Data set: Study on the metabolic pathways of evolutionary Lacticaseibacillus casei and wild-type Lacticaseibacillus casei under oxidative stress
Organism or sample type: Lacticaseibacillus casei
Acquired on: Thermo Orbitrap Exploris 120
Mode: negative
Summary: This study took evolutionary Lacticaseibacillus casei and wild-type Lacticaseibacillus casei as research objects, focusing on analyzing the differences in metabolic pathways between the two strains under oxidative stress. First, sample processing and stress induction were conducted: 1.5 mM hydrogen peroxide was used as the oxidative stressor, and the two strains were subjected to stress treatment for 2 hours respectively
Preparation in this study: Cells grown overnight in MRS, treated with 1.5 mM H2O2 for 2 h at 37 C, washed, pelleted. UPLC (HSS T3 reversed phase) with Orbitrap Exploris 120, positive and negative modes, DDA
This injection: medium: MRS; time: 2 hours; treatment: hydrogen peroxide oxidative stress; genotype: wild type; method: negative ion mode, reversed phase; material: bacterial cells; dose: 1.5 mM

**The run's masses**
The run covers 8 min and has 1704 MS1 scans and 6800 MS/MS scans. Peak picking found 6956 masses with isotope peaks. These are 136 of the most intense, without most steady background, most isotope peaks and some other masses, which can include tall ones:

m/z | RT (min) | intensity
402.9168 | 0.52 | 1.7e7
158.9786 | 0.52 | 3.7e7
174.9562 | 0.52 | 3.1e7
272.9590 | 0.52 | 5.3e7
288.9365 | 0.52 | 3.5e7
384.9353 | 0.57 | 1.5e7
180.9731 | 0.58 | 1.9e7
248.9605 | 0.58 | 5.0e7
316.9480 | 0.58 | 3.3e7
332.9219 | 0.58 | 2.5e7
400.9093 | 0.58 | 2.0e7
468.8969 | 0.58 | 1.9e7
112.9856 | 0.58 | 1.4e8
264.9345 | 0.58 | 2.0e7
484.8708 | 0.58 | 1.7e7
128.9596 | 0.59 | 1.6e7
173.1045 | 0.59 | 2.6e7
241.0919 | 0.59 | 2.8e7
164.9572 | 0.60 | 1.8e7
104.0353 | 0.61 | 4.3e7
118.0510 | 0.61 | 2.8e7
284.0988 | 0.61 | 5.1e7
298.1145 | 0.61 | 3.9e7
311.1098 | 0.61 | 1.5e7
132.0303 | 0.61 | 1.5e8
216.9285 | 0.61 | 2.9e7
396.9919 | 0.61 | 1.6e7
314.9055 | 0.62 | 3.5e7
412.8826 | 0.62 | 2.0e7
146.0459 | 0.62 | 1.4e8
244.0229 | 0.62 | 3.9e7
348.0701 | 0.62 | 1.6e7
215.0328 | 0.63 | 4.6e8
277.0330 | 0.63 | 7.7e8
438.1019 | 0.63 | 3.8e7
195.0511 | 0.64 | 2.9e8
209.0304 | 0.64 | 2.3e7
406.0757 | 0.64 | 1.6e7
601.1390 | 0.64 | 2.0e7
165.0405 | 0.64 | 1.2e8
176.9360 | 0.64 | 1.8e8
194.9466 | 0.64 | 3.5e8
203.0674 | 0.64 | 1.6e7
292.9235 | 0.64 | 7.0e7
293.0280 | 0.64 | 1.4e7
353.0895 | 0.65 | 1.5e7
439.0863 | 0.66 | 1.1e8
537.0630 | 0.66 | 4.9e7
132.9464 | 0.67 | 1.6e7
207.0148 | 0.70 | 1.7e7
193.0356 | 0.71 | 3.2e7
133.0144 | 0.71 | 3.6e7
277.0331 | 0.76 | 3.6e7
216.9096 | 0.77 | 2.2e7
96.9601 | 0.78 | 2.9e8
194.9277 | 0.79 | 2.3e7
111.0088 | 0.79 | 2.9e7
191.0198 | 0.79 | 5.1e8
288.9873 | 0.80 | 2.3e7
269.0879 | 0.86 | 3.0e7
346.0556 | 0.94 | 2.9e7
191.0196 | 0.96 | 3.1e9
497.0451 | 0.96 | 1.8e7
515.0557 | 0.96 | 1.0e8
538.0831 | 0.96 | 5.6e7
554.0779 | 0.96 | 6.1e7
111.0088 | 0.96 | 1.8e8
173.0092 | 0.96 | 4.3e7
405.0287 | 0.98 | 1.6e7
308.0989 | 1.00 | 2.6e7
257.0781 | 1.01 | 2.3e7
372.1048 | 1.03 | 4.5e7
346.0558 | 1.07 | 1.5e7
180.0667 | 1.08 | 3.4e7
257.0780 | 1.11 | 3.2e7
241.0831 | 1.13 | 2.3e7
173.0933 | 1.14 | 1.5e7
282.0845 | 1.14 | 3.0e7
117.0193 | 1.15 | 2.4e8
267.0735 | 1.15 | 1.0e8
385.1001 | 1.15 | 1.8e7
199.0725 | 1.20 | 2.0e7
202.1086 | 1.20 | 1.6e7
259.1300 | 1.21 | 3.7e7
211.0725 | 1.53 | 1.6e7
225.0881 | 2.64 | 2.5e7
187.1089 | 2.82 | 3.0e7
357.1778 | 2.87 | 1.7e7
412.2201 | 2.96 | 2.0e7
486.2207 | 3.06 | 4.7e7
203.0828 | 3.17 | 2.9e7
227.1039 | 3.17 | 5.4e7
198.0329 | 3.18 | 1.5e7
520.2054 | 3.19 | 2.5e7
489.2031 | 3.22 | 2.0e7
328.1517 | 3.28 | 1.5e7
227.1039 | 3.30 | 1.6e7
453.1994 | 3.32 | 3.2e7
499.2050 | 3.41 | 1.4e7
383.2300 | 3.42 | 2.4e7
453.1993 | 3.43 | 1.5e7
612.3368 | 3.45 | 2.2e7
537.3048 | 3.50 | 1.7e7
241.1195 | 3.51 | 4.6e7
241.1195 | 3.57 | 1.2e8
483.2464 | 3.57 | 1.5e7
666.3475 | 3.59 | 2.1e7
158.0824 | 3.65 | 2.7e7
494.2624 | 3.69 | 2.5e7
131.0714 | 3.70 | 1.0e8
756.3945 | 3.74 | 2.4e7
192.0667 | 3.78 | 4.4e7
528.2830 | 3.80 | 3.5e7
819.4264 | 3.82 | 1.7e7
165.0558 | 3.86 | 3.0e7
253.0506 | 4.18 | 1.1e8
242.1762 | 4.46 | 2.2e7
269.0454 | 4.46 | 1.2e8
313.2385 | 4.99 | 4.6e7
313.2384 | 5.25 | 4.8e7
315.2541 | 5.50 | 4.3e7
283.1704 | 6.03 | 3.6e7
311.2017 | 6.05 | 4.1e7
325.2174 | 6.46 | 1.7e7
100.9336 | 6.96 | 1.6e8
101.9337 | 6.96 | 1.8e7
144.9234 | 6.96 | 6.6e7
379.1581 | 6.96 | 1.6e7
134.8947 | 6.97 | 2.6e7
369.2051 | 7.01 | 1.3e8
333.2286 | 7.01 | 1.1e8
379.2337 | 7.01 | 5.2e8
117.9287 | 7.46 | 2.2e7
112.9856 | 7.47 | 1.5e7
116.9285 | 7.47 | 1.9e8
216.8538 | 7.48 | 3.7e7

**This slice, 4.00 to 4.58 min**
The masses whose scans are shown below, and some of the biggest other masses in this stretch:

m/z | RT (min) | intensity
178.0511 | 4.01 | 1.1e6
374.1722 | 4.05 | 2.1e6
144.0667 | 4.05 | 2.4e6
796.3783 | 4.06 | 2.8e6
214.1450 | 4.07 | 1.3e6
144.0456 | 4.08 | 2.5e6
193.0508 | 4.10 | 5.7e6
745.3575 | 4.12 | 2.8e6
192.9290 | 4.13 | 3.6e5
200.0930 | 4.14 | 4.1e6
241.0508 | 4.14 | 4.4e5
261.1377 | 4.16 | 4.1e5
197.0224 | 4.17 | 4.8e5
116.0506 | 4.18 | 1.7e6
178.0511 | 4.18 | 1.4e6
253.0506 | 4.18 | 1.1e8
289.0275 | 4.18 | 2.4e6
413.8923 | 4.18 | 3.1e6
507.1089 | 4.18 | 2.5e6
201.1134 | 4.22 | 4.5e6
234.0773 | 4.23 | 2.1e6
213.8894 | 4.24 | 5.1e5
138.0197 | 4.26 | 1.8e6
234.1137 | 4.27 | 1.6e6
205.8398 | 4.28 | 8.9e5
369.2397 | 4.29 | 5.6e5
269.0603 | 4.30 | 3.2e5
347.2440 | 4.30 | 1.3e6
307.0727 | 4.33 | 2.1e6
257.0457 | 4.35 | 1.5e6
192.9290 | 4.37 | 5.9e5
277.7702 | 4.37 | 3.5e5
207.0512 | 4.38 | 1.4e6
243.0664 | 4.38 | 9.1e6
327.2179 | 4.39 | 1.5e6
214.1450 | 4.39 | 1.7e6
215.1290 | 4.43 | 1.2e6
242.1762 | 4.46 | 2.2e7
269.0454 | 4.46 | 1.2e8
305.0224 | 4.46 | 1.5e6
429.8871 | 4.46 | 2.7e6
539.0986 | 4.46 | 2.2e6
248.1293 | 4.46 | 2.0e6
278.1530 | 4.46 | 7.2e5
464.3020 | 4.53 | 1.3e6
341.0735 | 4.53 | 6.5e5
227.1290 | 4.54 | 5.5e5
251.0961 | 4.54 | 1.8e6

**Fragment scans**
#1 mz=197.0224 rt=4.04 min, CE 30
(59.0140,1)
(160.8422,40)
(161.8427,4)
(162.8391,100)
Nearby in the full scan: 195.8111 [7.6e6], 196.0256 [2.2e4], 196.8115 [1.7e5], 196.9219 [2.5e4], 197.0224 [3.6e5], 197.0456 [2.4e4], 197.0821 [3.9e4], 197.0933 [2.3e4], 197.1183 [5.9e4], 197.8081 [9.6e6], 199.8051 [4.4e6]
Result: Likely inorganic or metal-containing ion. Confidence 0.80. The spectrum may be mixed.

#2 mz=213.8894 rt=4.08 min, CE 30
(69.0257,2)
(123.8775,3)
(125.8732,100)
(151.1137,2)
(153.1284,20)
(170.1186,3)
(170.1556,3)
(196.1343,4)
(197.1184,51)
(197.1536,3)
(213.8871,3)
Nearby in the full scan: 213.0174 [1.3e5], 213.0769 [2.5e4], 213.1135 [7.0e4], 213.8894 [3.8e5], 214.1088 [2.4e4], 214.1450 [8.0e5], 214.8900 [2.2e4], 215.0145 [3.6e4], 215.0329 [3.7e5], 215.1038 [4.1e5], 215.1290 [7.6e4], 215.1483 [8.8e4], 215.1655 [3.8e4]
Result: Likely inorganic or metal-containing ion. This scan alone may not settle the call. Confidence 0.78. The spectrum may be mixed.

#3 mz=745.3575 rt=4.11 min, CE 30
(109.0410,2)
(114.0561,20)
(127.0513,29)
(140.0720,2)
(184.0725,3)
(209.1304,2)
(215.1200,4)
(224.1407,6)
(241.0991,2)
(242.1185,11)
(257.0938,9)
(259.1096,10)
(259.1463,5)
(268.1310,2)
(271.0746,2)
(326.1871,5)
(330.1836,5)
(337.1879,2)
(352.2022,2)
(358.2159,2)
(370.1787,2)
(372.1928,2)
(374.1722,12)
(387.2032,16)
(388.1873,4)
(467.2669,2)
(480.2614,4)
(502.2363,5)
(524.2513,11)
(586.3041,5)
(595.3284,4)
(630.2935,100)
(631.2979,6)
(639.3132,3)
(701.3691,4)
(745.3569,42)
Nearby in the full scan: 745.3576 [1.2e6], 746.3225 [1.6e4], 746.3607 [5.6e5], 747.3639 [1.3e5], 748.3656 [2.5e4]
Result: Tentative composition C39H49N6O9-. Confidence 0.82.
Peak assignments:
m/z 745.3569 C39H49N6O9- precursor
m/z 701.3691 C38H49N6O7- (loss of CO2)
m/z 630.2935 C34H40N5O7- (loss of C5H9NO2)
m/z 586.3041 C33H40N5O5- (loss of C6H9NO4)
m/z 524.2513 C27H34N5O6-
m/z 374.1722 C19H24N3O5-
m/z 326.1871 C19H24N3O2-
m/z 259.1096 C14H15N2O3-
m/z 257.0938 C14H13N2O3-
m/z 242.1185 C15H16NO2-
m/z 224.1407 C11H18N3O2-
m/z 127.0513 C5H7N2O2-
m/z 114.0561 C5H8NO2-

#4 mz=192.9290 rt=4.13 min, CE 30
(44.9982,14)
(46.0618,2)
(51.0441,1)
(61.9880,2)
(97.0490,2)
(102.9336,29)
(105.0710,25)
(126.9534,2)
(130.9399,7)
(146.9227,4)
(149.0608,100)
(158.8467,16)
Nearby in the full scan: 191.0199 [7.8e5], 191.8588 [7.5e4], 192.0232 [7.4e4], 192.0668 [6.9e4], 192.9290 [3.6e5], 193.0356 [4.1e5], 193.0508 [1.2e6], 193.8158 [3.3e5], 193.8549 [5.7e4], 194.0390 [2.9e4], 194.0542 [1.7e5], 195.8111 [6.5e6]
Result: Likely inorganic or metal-containing ion. This scan alone may not settle the call. Confidence 0.78. The spectrum may be mixed.

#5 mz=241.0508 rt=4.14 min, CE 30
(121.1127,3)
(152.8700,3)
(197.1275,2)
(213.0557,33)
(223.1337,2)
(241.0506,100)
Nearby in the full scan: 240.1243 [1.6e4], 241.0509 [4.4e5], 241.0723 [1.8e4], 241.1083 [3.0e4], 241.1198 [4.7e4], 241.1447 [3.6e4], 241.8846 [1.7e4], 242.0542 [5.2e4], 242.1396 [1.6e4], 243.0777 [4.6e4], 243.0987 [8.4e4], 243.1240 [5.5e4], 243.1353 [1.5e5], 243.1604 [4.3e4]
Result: Likely formula C14H10O4 ([M-H]-, ion C14H9O4-). This scan alone may not settle the call. Confidence 0.77.
Possible structures for C14H10O4 [M-H]- (probability):
O=C1CCC(=O)c2c1c(O)c1ccccc1c2O (0.34)
2-ethyl-6-hydroxybenzo[g][1]benzofuran-4,5-dione, CCc1cc2c(o1)-c1cccc(O)c1C(=O)C2=O (0.04)
none of these (0.62)
Peak assignments:
m/z 241.0506 C14H9O4- precursor
m/z 213.0557 C13H9O3- (loss of CO)

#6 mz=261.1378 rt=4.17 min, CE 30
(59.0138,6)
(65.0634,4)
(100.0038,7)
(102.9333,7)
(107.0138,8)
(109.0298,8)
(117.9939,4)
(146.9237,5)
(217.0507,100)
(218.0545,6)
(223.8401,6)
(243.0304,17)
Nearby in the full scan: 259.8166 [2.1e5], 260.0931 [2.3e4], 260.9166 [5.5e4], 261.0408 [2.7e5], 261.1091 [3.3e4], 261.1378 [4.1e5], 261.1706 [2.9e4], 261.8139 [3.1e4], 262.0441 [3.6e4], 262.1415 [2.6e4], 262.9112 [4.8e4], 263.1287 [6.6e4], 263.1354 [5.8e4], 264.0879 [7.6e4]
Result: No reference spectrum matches. Formula: undetermined. Small ions: 59.0138 C2H3O2-. The spectrum may be mixed.

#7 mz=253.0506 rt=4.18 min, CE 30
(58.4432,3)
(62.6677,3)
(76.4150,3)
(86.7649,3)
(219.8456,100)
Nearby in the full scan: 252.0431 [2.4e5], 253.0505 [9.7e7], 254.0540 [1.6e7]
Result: Tentative composition C15H9O4-. This scan alone may not settle the call. Some main peaks are unassigned, so the spectrum may be mixed.

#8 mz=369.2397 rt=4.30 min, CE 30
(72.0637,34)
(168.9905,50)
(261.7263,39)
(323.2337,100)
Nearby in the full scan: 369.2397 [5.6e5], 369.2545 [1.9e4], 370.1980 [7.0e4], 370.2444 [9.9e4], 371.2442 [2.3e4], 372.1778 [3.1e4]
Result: Tentative composition C19H33N2O5-.

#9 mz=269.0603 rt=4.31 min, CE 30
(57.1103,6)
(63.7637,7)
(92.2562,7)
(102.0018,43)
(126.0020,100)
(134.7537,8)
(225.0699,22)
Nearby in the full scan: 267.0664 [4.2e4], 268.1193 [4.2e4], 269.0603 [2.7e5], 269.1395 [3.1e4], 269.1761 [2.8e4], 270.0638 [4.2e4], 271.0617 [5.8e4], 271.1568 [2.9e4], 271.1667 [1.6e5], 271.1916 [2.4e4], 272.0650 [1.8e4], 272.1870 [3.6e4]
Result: Likely formula C11H14N2O4S ([M-H]-, ion C11H13N2O4S-). Confidence 0.82.
Peak assignments:
m/z 225.0699 C10H13N2O2S- (loss of CO2)
m/z 126.0020 C5H4NOS- (loss of C6H9NO3)
m/z 102.0018 C3H4NOS- (loss of C8H9NO3)

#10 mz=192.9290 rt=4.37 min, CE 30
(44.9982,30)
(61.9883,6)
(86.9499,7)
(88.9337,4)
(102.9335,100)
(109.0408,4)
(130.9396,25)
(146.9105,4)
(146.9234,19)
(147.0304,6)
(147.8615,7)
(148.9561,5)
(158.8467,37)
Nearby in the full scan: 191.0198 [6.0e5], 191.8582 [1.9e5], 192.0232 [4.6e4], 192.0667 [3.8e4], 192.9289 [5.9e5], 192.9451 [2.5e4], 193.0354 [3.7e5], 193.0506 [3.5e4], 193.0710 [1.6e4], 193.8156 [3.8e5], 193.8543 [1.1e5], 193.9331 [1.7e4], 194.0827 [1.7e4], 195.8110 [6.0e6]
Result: Likely inorganic or metal-containing ion. Confidence 0.80.

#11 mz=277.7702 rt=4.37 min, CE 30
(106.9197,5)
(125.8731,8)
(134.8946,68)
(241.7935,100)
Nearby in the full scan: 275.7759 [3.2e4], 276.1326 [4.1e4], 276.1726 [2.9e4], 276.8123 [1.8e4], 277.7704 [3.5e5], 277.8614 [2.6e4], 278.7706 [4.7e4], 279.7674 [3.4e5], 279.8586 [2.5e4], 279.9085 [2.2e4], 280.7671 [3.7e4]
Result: Likely inorganic or metal-containing ion. Confidence 0.80.

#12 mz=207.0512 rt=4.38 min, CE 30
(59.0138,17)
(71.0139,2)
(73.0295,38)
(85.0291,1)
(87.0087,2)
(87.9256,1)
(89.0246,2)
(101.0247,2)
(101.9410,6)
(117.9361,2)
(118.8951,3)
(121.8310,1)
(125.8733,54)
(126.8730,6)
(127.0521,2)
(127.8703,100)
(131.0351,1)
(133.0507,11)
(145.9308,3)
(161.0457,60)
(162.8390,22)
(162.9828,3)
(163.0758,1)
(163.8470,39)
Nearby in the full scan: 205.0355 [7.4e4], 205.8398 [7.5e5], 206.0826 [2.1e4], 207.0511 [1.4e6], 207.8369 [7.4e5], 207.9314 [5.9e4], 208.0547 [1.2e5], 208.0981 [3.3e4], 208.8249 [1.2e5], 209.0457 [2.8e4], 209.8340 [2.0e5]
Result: Composition C7H11O7-; not identified further. Some main peaks are unassigned, so the spectrum may be mixed.

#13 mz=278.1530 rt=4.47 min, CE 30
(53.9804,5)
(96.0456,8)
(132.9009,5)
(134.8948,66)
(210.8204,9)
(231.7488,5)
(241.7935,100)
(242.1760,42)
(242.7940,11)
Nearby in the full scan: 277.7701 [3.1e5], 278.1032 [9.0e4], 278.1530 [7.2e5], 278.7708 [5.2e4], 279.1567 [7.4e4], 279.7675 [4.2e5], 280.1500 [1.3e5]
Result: Composition C13H25ClNO3-; not identified further. Another ion of the same compound would help confirm this. Some main peaks are unassigned, so the spectrum may be mixed.

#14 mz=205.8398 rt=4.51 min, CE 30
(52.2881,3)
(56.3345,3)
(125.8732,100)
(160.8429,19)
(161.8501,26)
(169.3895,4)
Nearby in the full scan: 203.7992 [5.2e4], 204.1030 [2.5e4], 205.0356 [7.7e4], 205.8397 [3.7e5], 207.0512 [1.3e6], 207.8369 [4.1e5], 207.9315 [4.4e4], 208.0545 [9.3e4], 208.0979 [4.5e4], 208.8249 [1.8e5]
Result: Likely inorganic or metal-containing ion. Confidence 0.80.

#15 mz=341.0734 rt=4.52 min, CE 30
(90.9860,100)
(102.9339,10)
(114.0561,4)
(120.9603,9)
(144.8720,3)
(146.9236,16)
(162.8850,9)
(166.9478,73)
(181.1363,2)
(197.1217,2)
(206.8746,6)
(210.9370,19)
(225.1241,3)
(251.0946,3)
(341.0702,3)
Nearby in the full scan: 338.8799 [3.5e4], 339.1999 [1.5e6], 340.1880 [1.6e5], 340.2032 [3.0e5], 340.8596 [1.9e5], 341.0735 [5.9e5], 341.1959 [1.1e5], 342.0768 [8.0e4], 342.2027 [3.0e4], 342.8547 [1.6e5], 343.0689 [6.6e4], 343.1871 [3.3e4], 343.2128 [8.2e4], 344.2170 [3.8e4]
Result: Likely inorganic or metal-containing ion. Confidence 0.80.

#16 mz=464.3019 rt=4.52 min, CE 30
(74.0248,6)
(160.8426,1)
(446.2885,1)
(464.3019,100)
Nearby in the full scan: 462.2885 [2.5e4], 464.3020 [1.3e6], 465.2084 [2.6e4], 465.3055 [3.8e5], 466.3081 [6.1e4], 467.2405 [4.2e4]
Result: [M-H]- of C26H43NO6; a weak lead is glycocholic acid, CC(CCC(=O)NCC(=O)O)C1CCC2C3C(O)CC4CC(O)CCC4(C)C3CC(O)C12C or something close to it. Confidence 0.53. Class: Steroids and steroid derivatives.
Possible structures for C26H43NO6 [M-H]- (probability):
glycocholic acid, CC(CCC(=O)NCC(=O)O)C1CCC2C3C(O)CC4CC(O)CCC4(C)C3CC(O)C12C (0.37)
CC(CCC(=O)NCC(=O)O)C1CCC2C3CC(O)C4CC(O)CCC4(C)C3CC(O)C12C (0.11)
CC(CCC(=O)NCC(=O)O)C1CCC2C3CC(O)C4C(O)CCCC4(C)C3CC(O)C12C (0.10)
CC(CCC(=O)NCC(=O)O)C1CCC2C3(O)CCC4CC(O)CCC4(C)C3CC(O)C12C (0.07)
glycohyocholic acid, CC(CCC(=O)NCC(=O)O)C1CCC2C3C(O)C(O)C4CC(O)CCC4(C)C3CCC12C (0.06)
none of these (0.29)
Peak assignments:
m/z 464.3019 C26H42NO6- precursor
m/z 74.0248 C2H4NO2-

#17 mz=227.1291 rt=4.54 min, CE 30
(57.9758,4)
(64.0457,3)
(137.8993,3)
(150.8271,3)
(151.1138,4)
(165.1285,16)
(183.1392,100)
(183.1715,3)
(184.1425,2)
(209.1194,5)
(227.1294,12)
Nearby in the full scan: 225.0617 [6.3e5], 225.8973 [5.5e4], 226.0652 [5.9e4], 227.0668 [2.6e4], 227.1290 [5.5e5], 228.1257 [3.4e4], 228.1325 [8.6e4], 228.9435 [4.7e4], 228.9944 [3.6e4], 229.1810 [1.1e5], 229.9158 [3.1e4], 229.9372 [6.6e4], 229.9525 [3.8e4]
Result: Tentatively the lipid FA 12:2;O2 (C12H20O4, [M-H]-). Confidence 0.56.
Peak assignments:
m/z 227.1294 C12H19O4- precursor
m/z 183.1392 C11H19O2- (loss of CO2)
m/z 165.1285 C11H17O- (loss of CH2O3)

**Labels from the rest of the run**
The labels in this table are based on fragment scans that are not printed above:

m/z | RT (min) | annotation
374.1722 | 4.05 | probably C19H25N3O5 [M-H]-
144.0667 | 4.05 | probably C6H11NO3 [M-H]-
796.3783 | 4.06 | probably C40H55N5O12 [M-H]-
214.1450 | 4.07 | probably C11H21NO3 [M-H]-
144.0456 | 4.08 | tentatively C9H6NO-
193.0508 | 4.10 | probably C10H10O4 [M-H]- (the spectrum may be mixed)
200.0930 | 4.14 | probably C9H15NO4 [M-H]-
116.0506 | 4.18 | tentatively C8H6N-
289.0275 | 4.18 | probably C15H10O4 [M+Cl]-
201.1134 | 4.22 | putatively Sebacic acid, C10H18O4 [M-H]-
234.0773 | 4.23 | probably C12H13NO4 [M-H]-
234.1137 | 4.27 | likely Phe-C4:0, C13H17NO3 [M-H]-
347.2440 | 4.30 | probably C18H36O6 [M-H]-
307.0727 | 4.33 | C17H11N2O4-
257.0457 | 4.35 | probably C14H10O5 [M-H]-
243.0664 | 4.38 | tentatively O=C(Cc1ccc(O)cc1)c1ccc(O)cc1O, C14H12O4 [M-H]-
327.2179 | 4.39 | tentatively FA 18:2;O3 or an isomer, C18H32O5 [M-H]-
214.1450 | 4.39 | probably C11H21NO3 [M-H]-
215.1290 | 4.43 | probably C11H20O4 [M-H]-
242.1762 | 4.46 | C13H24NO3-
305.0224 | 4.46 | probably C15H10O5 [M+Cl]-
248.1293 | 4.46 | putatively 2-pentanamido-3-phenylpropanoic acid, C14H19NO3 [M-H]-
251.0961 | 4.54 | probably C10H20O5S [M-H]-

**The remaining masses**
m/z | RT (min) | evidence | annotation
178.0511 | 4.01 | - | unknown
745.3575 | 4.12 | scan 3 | tentatively C39H49N6O9-
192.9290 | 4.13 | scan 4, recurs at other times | probably an inorganic or metal-containing ion (perhaps background, or a peak's tail)
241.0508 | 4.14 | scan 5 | probably C14H10O4 [M-H]-
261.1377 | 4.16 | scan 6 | unknown
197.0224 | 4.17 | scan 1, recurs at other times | probably an inorganic or metal-containing ion (perhaps background, or a peak's tail)
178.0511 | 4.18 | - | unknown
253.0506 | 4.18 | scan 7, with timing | probably [M-H]- of the molecule that gives 289.0275 (C15H10O4)
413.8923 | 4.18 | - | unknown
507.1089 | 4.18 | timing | probably [2M-H]- of the molecule that gives 289.0275 (C15H10O4)
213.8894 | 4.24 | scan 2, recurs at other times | probably an inorganic or metal-containing ion (perhaps background, or a peak's tail)
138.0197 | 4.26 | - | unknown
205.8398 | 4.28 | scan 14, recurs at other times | probably an inorganic or metal-containing ion (perhaps background, or a peak's tail)
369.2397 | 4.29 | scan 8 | tentatively C19H33N2O5-
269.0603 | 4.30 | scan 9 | probably C11H14N2O4S [M-H]-
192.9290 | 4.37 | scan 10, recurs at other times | probably an inorganic or metal-containing ion (perhaps background, or a peak's tail)
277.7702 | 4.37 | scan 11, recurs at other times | probably an inorganic or metal-containing ion (perhaps background, or a peak's tail)
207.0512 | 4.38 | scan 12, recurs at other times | probably C7H11O7- (the spectrum may be mixed) (perhaps background, or a peak's tail)
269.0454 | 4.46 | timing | probably [M-H]- of the molecule that gives 305.0224 (C15H10O5)
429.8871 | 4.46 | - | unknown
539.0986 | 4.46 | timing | probably [2M-H]- of the molecule that gives 305.0224 (C15H10O5)
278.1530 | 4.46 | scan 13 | probably C13H25ClNO3- (the spectrum may be mixed)
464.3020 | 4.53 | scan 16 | tentatively glycocholic acid or an isomer, C26H43NO6 [M-H]-
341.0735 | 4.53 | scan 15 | probably an inorganic or metal-containing ion
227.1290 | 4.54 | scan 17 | tentatively FA 12:2;O2, C12H20O4 [M-H]-

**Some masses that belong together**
- At 4.18 min, 3 masses probably come from one molecule, C15H10O4: 289.0275 [M+Cl]-, 253.0506 [M-H]- and 507.1089 [2M-H]-.
- At 4.46 min, 3 masses probably come from one molecule, C15H10O5: 305.0224 [M+Cl]-, 269.0454 [M-H]- and 539.0986 [2M-H]-.